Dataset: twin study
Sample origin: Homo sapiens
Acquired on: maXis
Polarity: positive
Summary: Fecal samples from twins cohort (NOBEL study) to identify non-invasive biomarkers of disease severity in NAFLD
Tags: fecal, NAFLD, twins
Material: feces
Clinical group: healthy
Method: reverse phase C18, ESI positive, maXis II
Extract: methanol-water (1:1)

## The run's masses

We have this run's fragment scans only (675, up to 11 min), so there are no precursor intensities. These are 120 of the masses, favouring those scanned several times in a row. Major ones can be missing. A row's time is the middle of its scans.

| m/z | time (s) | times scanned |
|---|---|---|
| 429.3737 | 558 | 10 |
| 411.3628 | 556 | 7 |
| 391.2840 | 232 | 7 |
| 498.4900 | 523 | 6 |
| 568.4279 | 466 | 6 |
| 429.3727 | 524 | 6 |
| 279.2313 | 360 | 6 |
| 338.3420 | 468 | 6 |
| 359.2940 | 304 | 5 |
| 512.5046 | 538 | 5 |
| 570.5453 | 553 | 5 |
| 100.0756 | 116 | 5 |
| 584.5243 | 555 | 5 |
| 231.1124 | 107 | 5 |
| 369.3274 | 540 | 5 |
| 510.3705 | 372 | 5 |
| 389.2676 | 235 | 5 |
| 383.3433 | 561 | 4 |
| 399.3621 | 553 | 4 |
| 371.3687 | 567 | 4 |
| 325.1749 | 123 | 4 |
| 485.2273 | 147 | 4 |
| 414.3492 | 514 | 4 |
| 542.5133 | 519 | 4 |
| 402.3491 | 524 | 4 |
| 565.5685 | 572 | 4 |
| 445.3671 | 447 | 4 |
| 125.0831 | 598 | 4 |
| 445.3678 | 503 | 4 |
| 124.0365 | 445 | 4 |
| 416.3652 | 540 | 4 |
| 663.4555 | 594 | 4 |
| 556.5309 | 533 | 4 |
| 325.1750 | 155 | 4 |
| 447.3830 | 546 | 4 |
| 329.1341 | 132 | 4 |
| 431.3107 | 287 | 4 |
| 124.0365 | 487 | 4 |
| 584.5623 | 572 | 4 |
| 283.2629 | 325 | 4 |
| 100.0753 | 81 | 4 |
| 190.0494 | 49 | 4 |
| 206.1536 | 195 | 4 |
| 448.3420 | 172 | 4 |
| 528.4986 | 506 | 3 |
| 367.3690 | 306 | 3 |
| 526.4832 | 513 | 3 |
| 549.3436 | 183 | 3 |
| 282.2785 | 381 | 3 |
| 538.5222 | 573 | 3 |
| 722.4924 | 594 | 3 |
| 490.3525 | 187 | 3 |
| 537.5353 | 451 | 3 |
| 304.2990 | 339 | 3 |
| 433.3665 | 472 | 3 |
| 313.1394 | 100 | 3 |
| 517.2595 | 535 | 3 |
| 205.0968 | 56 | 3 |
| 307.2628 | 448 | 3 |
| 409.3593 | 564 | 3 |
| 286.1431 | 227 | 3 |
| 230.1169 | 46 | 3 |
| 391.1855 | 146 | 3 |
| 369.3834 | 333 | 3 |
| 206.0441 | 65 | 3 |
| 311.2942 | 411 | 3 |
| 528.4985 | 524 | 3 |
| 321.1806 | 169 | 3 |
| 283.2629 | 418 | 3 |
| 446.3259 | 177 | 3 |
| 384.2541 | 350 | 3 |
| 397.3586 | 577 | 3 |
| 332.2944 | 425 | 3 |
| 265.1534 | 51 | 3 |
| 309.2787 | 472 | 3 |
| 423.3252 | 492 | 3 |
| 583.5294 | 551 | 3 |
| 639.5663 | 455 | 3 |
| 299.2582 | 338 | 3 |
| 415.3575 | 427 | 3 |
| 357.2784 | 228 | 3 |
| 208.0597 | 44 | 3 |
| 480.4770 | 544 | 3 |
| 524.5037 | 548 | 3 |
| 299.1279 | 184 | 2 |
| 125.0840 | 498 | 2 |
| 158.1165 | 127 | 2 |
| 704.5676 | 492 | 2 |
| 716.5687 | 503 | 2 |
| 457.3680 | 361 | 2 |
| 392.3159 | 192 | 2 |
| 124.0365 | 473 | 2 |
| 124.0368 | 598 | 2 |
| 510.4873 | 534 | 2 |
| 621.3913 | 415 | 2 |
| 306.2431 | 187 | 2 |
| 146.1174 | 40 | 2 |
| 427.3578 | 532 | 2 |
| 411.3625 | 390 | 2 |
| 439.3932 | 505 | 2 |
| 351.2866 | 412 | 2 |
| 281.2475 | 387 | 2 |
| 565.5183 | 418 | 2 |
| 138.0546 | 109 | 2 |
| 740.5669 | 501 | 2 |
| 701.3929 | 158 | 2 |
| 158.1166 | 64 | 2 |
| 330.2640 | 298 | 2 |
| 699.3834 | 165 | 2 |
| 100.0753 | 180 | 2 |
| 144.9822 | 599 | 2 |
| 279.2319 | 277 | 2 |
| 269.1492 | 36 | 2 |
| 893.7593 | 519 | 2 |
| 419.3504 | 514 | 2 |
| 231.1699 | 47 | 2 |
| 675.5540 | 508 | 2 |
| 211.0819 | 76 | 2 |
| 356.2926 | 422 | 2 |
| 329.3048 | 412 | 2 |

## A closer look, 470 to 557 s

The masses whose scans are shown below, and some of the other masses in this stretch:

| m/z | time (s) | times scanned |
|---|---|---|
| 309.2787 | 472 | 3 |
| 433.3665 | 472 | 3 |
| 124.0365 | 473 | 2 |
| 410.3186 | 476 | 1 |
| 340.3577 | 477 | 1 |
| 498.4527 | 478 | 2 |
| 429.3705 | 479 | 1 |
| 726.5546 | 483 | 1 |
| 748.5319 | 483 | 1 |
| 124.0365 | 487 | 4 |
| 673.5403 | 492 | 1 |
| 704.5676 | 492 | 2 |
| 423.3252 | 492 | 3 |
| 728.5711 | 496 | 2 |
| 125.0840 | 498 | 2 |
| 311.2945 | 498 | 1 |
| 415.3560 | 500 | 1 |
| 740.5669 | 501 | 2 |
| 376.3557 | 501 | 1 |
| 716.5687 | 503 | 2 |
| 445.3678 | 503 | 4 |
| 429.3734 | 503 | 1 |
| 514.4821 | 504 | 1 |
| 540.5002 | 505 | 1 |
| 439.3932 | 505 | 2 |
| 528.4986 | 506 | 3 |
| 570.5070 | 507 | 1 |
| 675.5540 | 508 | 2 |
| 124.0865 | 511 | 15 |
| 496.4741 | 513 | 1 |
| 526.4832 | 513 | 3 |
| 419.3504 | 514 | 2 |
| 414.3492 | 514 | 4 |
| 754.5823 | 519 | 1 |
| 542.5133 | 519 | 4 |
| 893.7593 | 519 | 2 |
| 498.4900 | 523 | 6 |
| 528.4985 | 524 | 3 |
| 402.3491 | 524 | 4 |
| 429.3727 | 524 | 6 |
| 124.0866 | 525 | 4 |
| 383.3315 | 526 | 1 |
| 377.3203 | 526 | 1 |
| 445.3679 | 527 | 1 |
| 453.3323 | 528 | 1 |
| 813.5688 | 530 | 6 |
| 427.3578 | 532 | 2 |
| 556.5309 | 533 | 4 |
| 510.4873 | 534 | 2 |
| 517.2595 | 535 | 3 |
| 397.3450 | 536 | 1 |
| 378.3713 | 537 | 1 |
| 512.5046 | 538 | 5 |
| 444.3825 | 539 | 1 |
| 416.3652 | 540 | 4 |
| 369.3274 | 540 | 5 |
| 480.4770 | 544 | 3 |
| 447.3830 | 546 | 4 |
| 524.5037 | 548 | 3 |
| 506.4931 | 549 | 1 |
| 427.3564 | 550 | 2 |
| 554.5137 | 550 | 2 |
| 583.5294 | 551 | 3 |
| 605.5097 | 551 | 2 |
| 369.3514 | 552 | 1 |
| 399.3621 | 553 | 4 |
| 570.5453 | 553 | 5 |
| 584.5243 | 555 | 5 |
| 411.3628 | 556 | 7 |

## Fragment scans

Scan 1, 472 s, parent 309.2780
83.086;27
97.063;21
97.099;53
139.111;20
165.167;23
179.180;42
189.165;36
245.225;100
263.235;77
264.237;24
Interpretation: Likely the lipid FA 18:2 ethyl ester (C20H36O2, [M+H]+).

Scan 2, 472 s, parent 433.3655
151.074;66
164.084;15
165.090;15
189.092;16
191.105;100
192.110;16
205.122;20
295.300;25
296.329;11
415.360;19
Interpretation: Ion formula probably C28H49O3+. This scan alone may not settle the call.
Peaks:
295.300 C20H39O+
205.122 C13H17O2+
191.105 C12H15O2+
189.092 C12H13O2+
164.084 C10H12O2+•

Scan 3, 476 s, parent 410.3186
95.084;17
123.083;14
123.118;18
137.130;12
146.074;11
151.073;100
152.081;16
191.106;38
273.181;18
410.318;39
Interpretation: Low-mass fragments fit 152.081 C7H10N3O+.

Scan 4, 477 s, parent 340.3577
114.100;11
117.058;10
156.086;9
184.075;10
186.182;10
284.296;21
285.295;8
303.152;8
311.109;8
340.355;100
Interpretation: Neutral losses: C4H8 to 284.296.

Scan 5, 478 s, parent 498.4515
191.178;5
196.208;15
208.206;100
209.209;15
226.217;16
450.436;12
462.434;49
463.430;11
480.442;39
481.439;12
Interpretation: Composition C30H60NO4+; not identified further. Class: Organooxygen compounds.
Peaks:
480.442 C30H58NO3+ loss of H2O
226.217 C14H28NO+
208.206 C14H26N+
191.178 C14H23+

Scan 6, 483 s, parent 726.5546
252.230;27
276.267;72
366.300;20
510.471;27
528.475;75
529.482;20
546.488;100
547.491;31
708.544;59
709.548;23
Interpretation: Likely the lipid HexCer 35:3;O3 (C41H75NO9, [M+H]+).
Peaks:
708.544 C41H74NO8+ loss of H2O
546.488 C35H64NO3+
529.482 C32H65O5+
528.475 C35H62NO2+
366.300 C22H40NO3+
276.267 C19H34N+

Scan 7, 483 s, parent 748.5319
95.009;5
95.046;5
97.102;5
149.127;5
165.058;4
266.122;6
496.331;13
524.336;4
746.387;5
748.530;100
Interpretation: Elutes with scan 6, and the two masses fit one molecule, C41H75NO9, as [M+H]+ there and [M+Na]+ here. The ion is then C41H75NNaO9+.
Peaks:
748.530 C41H75NNaO9+ precursor
524.336 C29H48O8+•
266.122 C10H20NO7+
97.102 C7H13+
95.046 C4H8NaO+
95.009 C3H4NaO2+

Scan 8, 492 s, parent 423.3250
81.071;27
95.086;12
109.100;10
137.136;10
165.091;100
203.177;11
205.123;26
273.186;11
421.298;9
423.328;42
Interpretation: Composition C29H43O2+; not identified further. Class: Prenol lipids.
Peaks:
423.328 C29H43O2+ precursor
273.186 C18H25O2+
205.123 C13H17O2+
165.091 C10H13O2+
109.100 C8H13+
95.086 C7H11+
81.071 C6H9+

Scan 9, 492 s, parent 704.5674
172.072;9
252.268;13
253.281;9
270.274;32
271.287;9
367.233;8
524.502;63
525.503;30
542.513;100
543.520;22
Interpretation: A weak lead: HexCer 33:0;O3, C39H77NO9, [M+H]+.
Peaks:
542.513 C33H68NO4+
524.502 C33H66NO3+
367.233 C17H35O8+
252.268 C17H34N+

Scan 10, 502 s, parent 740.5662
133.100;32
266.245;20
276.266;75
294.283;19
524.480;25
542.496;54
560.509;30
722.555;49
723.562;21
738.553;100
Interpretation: Ion formula probably C42H78NO9+.

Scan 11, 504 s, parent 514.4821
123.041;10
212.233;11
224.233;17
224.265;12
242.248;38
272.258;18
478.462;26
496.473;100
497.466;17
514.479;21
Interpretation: Likely the lipid Cer 31:0;O3 (C31H63NO4, [M+H]+).
Peaks:
514.479 C31H64NO4+ precursor
496.473 C31H62NO3+ loss of H2O
478.462 C31H60NO2+ loss of 2 H2O
272.258 C16H34NO2+
242.248 C15H32NO+

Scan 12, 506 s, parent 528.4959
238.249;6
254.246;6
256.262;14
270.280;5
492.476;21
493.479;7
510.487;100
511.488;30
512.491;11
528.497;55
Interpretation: A weak lead: Cer 32:0;O3, C32H65NO4, [M+H]+.
Peaks:
528.497 C32H66NO4+ precursor
510.487 C32H64NO3+ loss of H2O
492.476 C32H62NO2+ loss of 2 H2O
270.280 C17H36NO+
256.262 C16H34NO+
254.246 C16H32NO+

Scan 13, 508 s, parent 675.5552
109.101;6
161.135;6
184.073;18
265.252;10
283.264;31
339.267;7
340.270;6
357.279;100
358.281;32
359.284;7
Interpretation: Ion C42H75O6+, likely [M+H]+ of C42H74O6; structure open.
Peaks:
357.279 C24H37O2+
339.267 C24H35O+
283.264 C18H35O2+
265.252 C18H33O+
109.101 C8H13+
Chance of each structure for C42H74O6 [M+H]+:
0.08 CCCCCCC(O)CCCCCCCCCCC(=O)OC1CCC2(C)C(CCC3C2CC(O)C2(C)C(C(C)CCC(=O)O)CCC32)C1 (in silico)
0.06 CCCCCCC(O)CCCCCCCCCCC(=O)OC1CCC2(C)C(C1)CC(O)C1C2CCC2(C)C(C(C)CCC(=O)O)CCC12 (in silico)
0.86 something else

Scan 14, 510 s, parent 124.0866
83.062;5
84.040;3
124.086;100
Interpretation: Composition C6H10N3+; not identified further. This scan alone may not settle the call.

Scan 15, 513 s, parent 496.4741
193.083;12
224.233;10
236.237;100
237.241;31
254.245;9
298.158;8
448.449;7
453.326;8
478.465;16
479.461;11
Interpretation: Ion formula probably C31H62NO3+. Class: Sphingolipids.
Peaks:
448.449 C30H58NO+ loss of CH4O2
236.237 C16H30N+

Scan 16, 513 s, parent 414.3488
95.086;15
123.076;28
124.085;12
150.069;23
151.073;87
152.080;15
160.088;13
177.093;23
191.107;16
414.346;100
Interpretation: Low-mass fragments fit 95.086 C7H11+.

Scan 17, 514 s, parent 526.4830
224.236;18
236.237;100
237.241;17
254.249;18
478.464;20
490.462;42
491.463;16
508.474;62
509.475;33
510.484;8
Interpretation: Composition C32H64NO4+; not identified further.
Peaks:
508.474 C32H62NO3+ loss of H2O
490.462 C32H60NO2+ loss of 2 H2O
478.464 C31H60NO2+ loss of CH4O2
254.249 C16H32NO+
236.237 C16H30N+
224.236 C15H30N+

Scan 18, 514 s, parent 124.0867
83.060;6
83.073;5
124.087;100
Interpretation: Ion formula probably C6H10N3+. This scan alone may not settle the call.
Peaks:
124.087 C6H10N3+ precursor
83.060 C4H7N2+ loss of C2H3N

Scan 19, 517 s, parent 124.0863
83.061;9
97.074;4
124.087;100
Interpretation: Composition C6H10N3+; not identified further. This scan alone may not settle the call.
Peaks:
124.087 C6H10N3+ precursor
83.061 C4H7N2+ loss of C2H3N

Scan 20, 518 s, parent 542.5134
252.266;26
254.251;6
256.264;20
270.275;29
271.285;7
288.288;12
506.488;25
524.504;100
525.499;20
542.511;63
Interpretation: Ion C33H68NO4+, likely [M+H]+ of C33H67NO4; structure open. This scan alone may not settle the call.
Peaks:
542.511 C33H68NO4+ precursor
524.504 C33H66NO3+ loss of H2O
288.288 C17H38NO2+
256.264 C16H34NO+

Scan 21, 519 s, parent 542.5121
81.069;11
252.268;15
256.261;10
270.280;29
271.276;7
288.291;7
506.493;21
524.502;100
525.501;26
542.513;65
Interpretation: Ion C33H68NO4+, likely [M+H]+ of C33H67NO4; structure open. Class: Sphingolipids.
Peaks:
542.513 C33H68NO4+ precursor
524.502 C33H66NO3+ loss of H2O
506.493 C33H64NO2+ loss of 2 H2O
288.291 C17H38NO2+
270.280 C17H36NO+
252.268 C17H34N+
81.069 C6H9+

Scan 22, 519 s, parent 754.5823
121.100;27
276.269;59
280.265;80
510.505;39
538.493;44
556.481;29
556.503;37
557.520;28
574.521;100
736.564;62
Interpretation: Likely the lipid HexCer 37:3;O3 (C43H79NO9, [M+H]+).
Peaks:
574.521 C37H68NO3+
556.481 C37H64O3+•
510.505 C36H64N+
280.265 C18H34NO+
276.269 C19H34N+

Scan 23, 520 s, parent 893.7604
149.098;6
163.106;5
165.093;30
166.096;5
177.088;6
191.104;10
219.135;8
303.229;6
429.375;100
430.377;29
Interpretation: Ion formula probably C58H101O6+. This scan alone may not settle the call.

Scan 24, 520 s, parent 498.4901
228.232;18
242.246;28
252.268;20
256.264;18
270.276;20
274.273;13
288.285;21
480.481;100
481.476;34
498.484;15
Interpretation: Ion formula probably C31H64NO3+. This scan alone may not settle the call.

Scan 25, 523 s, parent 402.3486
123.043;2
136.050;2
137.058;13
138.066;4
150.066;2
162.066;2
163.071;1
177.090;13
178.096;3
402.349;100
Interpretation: Tentative formulas, best first: C25H44N3O+, score 0.10.

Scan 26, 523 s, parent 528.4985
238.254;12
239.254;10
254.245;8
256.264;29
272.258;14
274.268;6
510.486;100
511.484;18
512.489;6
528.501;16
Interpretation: Ion formula probably C32H66NO4+. This ion alone may not settle the call.
Peaks:
528.501 C32H66NO4+ precursor
510.486 C32H64NO3+ loss of H2O
272.258 C16H34NO2+
256.264 C16H34NO+
238.254 C16H32N+

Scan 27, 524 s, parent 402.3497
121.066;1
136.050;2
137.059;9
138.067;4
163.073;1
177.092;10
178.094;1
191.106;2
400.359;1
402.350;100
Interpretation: Low-mass fragments fit 121.066 C8H9O+. Tentative formulas, best first: C23H49NO2P+, score 0.09.

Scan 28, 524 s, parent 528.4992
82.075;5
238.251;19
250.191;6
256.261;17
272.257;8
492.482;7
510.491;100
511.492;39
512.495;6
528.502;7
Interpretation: Ion formula probably C32H66NO4+. This ion alone may not settle the call.
Peaks:
528.502 C32H66NO4+ precursor
510.491 C32H64NO3+ loss of H2O
272.257 C16H34NO2+
238.251 C16H32N+

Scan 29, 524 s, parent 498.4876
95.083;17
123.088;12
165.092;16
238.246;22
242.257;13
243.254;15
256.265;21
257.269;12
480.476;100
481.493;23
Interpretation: A weak lead: Cer 31:0;O2, C31H63NO3, [M+H]+.

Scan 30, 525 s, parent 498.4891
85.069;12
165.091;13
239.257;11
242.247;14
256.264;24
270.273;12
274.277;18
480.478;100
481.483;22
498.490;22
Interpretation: Ion C31H64NO3+, likely [M+H]+ of C31H63NO3; structure open. Class: Sphingolipids.
Peaks:
498.490 C31H64NO3+ precursor
480.478 C31H62NO2+ loss of H2O
256.264 C16H34NO+
242.247 C15H32NO+

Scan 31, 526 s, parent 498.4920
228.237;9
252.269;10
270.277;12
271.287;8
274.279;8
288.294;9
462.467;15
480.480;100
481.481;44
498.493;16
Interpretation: Neutral losses: H2O to 480.480.

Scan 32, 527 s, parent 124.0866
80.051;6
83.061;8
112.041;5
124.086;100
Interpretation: Composition C6H10N3+; not identified further. This scan alone may not settle the call.

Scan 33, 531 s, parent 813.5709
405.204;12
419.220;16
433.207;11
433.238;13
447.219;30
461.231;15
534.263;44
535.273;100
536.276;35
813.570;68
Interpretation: Tentatively C=CC1=C(C)C2=NC1=CC1=NC(=CC3=C(C)C4=C(O)CC(=C5NC(=C2)C(C)C5CCC(=O)OCC=C(C)CCCC(C)CCCC(C)CCCC(C)C)C4=N3)C(CC)=C1C or a related isomer (C53H72N4O3, [M+H]+).
Peaks:
813.570 C53H73N4O3+ precursor
535.273 C33H35N4O3+
534.263 C33H34N4O3+•
461.231 C30H29N4O+
447.219 C29H27N4O+
433.238 C29H29N4+
405.204 C24H27N3O3+•

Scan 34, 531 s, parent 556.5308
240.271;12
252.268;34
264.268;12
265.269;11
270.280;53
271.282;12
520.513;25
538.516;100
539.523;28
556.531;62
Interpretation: Ion C34H70NO4+, likely [M+H]+ of C34H69NO4; structure open. This scan alone may not settle the call.
Peaks:
556.531 C34H70NO4+ precursor
538.516 C34H68NO3+ loss of H2O
270.280 C17H36NO+
264.268 C18H34N+
252.268 C17H34N+

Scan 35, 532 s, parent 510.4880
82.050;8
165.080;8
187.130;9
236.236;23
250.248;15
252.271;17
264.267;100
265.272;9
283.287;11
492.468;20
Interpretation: Composition C32H64NO3+; not identified further.

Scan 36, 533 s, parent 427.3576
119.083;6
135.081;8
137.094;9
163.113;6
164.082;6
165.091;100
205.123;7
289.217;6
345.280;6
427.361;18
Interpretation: Ion C29H47O2+, likely [M+H]+ of C29H46O2; structure open. Class: Prenol lipids.
Peaks:
427.361 C29H47O2+ precursor
345.280 C23H37O2+ loss of C6H10
289.217 C19H29O2+
205.123 C13H17O2+
165.091 C10H13O2+
163.113 C11H15O+
135.081 C9H11O+
Chance of each structure for C29H46O2 [M+H]+:
0.21 CC(C)=CCCC(C)=CCCC(C)CCCC1(C)CCc2c(C)c(O)c(C)c(C)c2O1
0.10 Cc1c(C)c2c(c(C)c1O)CCC(C)(CCCC(C)CC=CC(C)C=CCC(C)C)O2
0.69 something else

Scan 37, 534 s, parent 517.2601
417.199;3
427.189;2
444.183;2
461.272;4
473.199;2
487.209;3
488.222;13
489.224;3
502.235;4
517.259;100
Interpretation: Ion formula probably C33H33N4O2+.
Peaks:
517.259 C33H33N4O2+ precursor
502.235 C32H30N4O2+•
488.222 C31H28N4O2+•
473.199 C30H25N4O2+ loss of C3H8
461.272 C31H33N4+ loss of C2O2
444.183 C30H24N2O2+•
427.189 C29H23N4+ loss of C4H10O2
Chance of each structure for C33H32N4O2 [M+H]+:
0.15 C=CC1=C(C)c2cc3[nH]c4c5c6[nH]c(cc7nc(cc1n2)C(C)=C7CC)c(C)c6C(=O)C5=C(O)CCC4C3C
0.03 C=Cc1c(C)c2cc3nc4c5c6[nH]c(cc7nc(cc1[nH]2)C(C)=C7CC)c(C)c6C(=O)C5=C(O)CCC4C3C
0.82 something else

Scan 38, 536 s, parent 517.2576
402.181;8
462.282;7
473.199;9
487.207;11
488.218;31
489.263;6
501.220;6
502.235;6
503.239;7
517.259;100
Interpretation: Neutral losses: CO to 489.263. Tentative formulas, best first: C25H42O9P+, score 0.47.

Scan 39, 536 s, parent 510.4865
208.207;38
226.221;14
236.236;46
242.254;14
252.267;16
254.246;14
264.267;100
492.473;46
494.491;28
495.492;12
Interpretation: Lipid: Cer 32:1;O2 (C32H63NO3, [M+H]+).
Peaks:
264.267 C18H34N+
252.267 C17H34N+
236.236 C16H30N+
208.207 C14H26N+

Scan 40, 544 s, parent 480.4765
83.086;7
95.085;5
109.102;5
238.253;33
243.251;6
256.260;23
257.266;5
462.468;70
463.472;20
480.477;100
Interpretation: A weak lead: Cer 31:0;O2, C31H63NO3, [M+H-H2O]+.
Peaks:
480.477 C31H62NO2+ precursor
462.468 C31H60NO+ loss of H2O
238.253 C16H32N+
109.102 C8H13+
95.085 C7H11+
83.086 C6H11+

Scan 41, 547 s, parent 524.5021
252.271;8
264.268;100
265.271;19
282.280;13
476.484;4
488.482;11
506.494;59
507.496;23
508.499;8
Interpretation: Level 3: Cer 18:1;O2/15:0 | C33H65NO3 | [M+H]+.
Peaks:
506.494 C33H64NO2+ loss of H2O
488.482 C33H62NO+ loss of 2 H2O
476.484 C32H62NO+ loss of CH4O2
282.280 C18H36NO+
264.268 C18H34N+

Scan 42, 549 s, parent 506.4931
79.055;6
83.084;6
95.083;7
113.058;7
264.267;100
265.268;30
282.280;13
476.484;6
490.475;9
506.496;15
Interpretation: Appears at about the same time as scan 41, and the two masses fit one molecule, C33H65NO3, as [M+H]+ there and [M+H-H2O]+ here. That would make the ion C33H64NO2+.
Peaks:
506.496 C33H64NO2+ precursor
476.484 C32H62NO+ loss of CH2O
282.280 C18H36NO+
264.267 C18H34N+
79.055 C6H7+

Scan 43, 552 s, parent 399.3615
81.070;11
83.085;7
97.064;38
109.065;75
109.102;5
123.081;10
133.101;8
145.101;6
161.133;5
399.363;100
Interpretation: Composition C28H47O+; not identified further. Class: Steroids and steroid derivatives.
Peaks:
399.363 C28H47O+ precursor
161.133 C12H17+
145.101 C11H13+
133.101 C10H13+
123.081 C8H11O+
109.102 C8H13+
109.065 C7H9O+
97.064 C6H9O+
83.085 C6H11+
81.070 C6H9+

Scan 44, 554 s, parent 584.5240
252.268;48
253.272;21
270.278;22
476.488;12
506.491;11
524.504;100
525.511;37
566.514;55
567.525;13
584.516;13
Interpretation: Ion C35H70NO5+, likely [M+H]+ of C35H69NO5; structure open.
Peaks:
566.514 C35H68NO4+ loss of H2O
524.504 C33H66NO3+ loss of C2H4O2
506.491 C33H64NO2+ loss of C2H6O3
270.278 C17H36NO+
252.268 C17H34N+

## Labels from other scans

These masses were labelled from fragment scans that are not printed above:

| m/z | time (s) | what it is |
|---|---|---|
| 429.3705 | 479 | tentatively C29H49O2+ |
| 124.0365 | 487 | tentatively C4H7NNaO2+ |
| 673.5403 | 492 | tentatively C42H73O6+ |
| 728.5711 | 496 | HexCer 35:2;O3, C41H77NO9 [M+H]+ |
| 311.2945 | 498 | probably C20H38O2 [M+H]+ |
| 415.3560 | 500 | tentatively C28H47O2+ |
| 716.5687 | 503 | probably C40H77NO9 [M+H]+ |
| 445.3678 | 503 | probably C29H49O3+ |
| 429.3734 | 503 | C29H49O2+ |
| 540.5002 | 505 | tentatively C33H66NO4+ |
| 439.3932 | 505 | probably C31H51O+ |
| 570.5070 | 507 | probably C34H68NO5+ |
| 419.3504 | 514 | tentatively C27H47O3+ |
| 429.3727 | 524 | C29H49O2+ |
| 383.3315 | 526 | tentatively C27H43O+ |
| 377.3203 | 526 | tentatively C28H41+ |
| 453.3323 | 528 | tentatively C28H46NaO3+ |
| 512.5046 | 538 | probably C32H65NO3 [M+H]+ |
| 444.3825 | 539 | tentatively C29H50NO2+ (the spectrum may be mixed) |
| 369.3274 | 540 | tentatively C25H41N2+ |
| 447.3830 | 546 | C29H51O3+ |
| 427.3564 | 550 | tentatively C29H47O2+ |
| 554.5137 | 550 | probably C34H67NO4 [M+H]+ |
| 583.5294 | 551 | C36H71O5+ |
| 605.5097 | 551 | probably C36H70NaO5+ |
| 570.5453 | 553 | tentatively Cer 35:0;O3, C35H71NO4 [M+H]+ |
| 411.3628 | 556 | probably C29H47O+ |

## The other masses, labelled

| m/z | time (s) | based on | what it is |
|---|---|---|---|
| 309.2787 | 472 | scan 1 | likely FA 18:2 ethyl ester, C20H36O2 [M+H]+ |
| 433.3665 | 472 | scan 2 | tentatively C28H49O3+ |
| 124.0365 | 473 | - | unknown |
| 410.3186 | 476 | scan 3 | unknown |
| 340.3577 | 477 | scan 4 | unknown |
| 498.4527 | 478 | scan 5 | C30H60NO4+ |
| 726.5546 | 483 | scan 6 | likely HexCer 35:3;O3, C41H75NO9 [M+H]+ |
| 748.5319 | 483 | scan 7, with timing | probably [M+Na]+ of the molecule that gives 726.5546 (likely HexCer 35:3;O3) |
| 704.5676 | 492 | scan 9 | tentatively HexCer 33:0;O3, C39H77NO9 [M+H]+ |
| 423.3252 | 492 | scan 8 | C29H43O2+ |
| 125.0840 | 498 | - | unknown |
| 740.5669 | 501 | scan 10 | tentatively C42H78NO9+ |
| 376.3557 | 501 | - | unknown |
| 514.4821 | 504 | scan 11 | likely Cer 31:0;O3, C31H63NO4 [M+H]+ |
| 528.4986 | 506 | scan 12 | tentatively Cer 32:0;O3, C32H65NO4 [M+H]+ |
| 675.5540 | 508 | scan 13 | probably C42H74O6 [M+H]+ |
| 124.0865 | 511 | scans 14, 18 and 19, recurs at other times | probably C6H10N3+ (perhaps background, or a peak's tail) |
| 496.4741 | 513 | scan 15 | tentatively C31H62NO3+ |
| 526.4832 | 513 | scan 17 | C32H64NO4+ |
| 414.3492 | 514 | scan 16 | unknown |
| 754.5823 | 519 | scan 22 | likely HexCer 37:3;O3, C43H79NO9 [M+H]+ |
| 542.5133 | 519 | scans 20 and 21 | probably C33H67NO4 [M+H]+ |
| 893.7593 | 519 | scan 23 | tentatively C58H101O6+ |
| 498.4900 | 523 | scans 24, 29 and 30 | tentatively Cer 31:0;O2, C31H63NO3 [M+H]+ |
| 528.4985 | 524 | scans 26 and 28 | tentatively C32H66NO4+ |
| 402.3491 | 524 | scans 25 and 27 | unknown |
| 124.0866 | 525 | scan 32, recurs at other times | probably C6H10N3+ (perhaps background, or a peak's tail) |
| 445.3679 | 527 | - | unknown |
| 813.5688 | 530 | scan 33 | tentatively C=CC1=C(C)C2=NC1=CC1=NC(=CC3=C(C)C4=C(O)CC(=C5NC(=C2)C(C)C5CCC(=O)OCC=C(C)CCCC(C)CCCC(C)CCCC(C)C)C4=N3)C(CC)=C1C or an isomer, C53H72N4O3 [M+H]+ |
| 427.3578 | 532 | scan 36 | probably C29H46O2 [M+H]+ |
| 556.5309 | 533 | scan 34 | probably C34H69NO4 [M+H]+ |
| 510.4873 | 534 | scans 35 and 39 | Cer 32:1;O2, C32H63NO3 [M+H]+ |
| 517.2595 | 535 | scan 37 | tentatively C33H33N4O2+ |
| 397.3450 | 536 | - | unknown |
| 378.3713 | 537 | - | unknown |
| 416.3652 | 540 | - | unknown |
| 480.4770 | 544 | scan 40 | tentatively Cer 31:0;O2, C31H63NO3 [M+H-H2O]+ |
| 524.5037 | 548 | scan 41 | Cer 18:1;O2/15:0, C33H65NO3 [M+H]+ |
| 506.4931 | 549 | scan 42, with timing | probably [M+H-H2O]+ of the molecule that gives 524.5037 (Cer 18:1;O2/15:0) |
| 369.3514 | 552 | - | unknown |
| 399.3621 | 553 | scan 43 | C28H47O+ |
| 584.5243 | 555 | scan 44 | probably C35H69NO5 [M+H]+ |

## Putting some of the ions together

- At 483 s, 2 masses probably come from one molecule, likely HexCer 35:3;O3 (C41H75NO9): 726.5546 [M+H]+ and 748.5319 [M+Na]+.
- At 548 s, 2 masses probably come from one molecule, Cer 18:1;O2/15:0 (C33H65NO3): 524.5037 [M+H]+ and 506.4931 [M+H-H2O]+.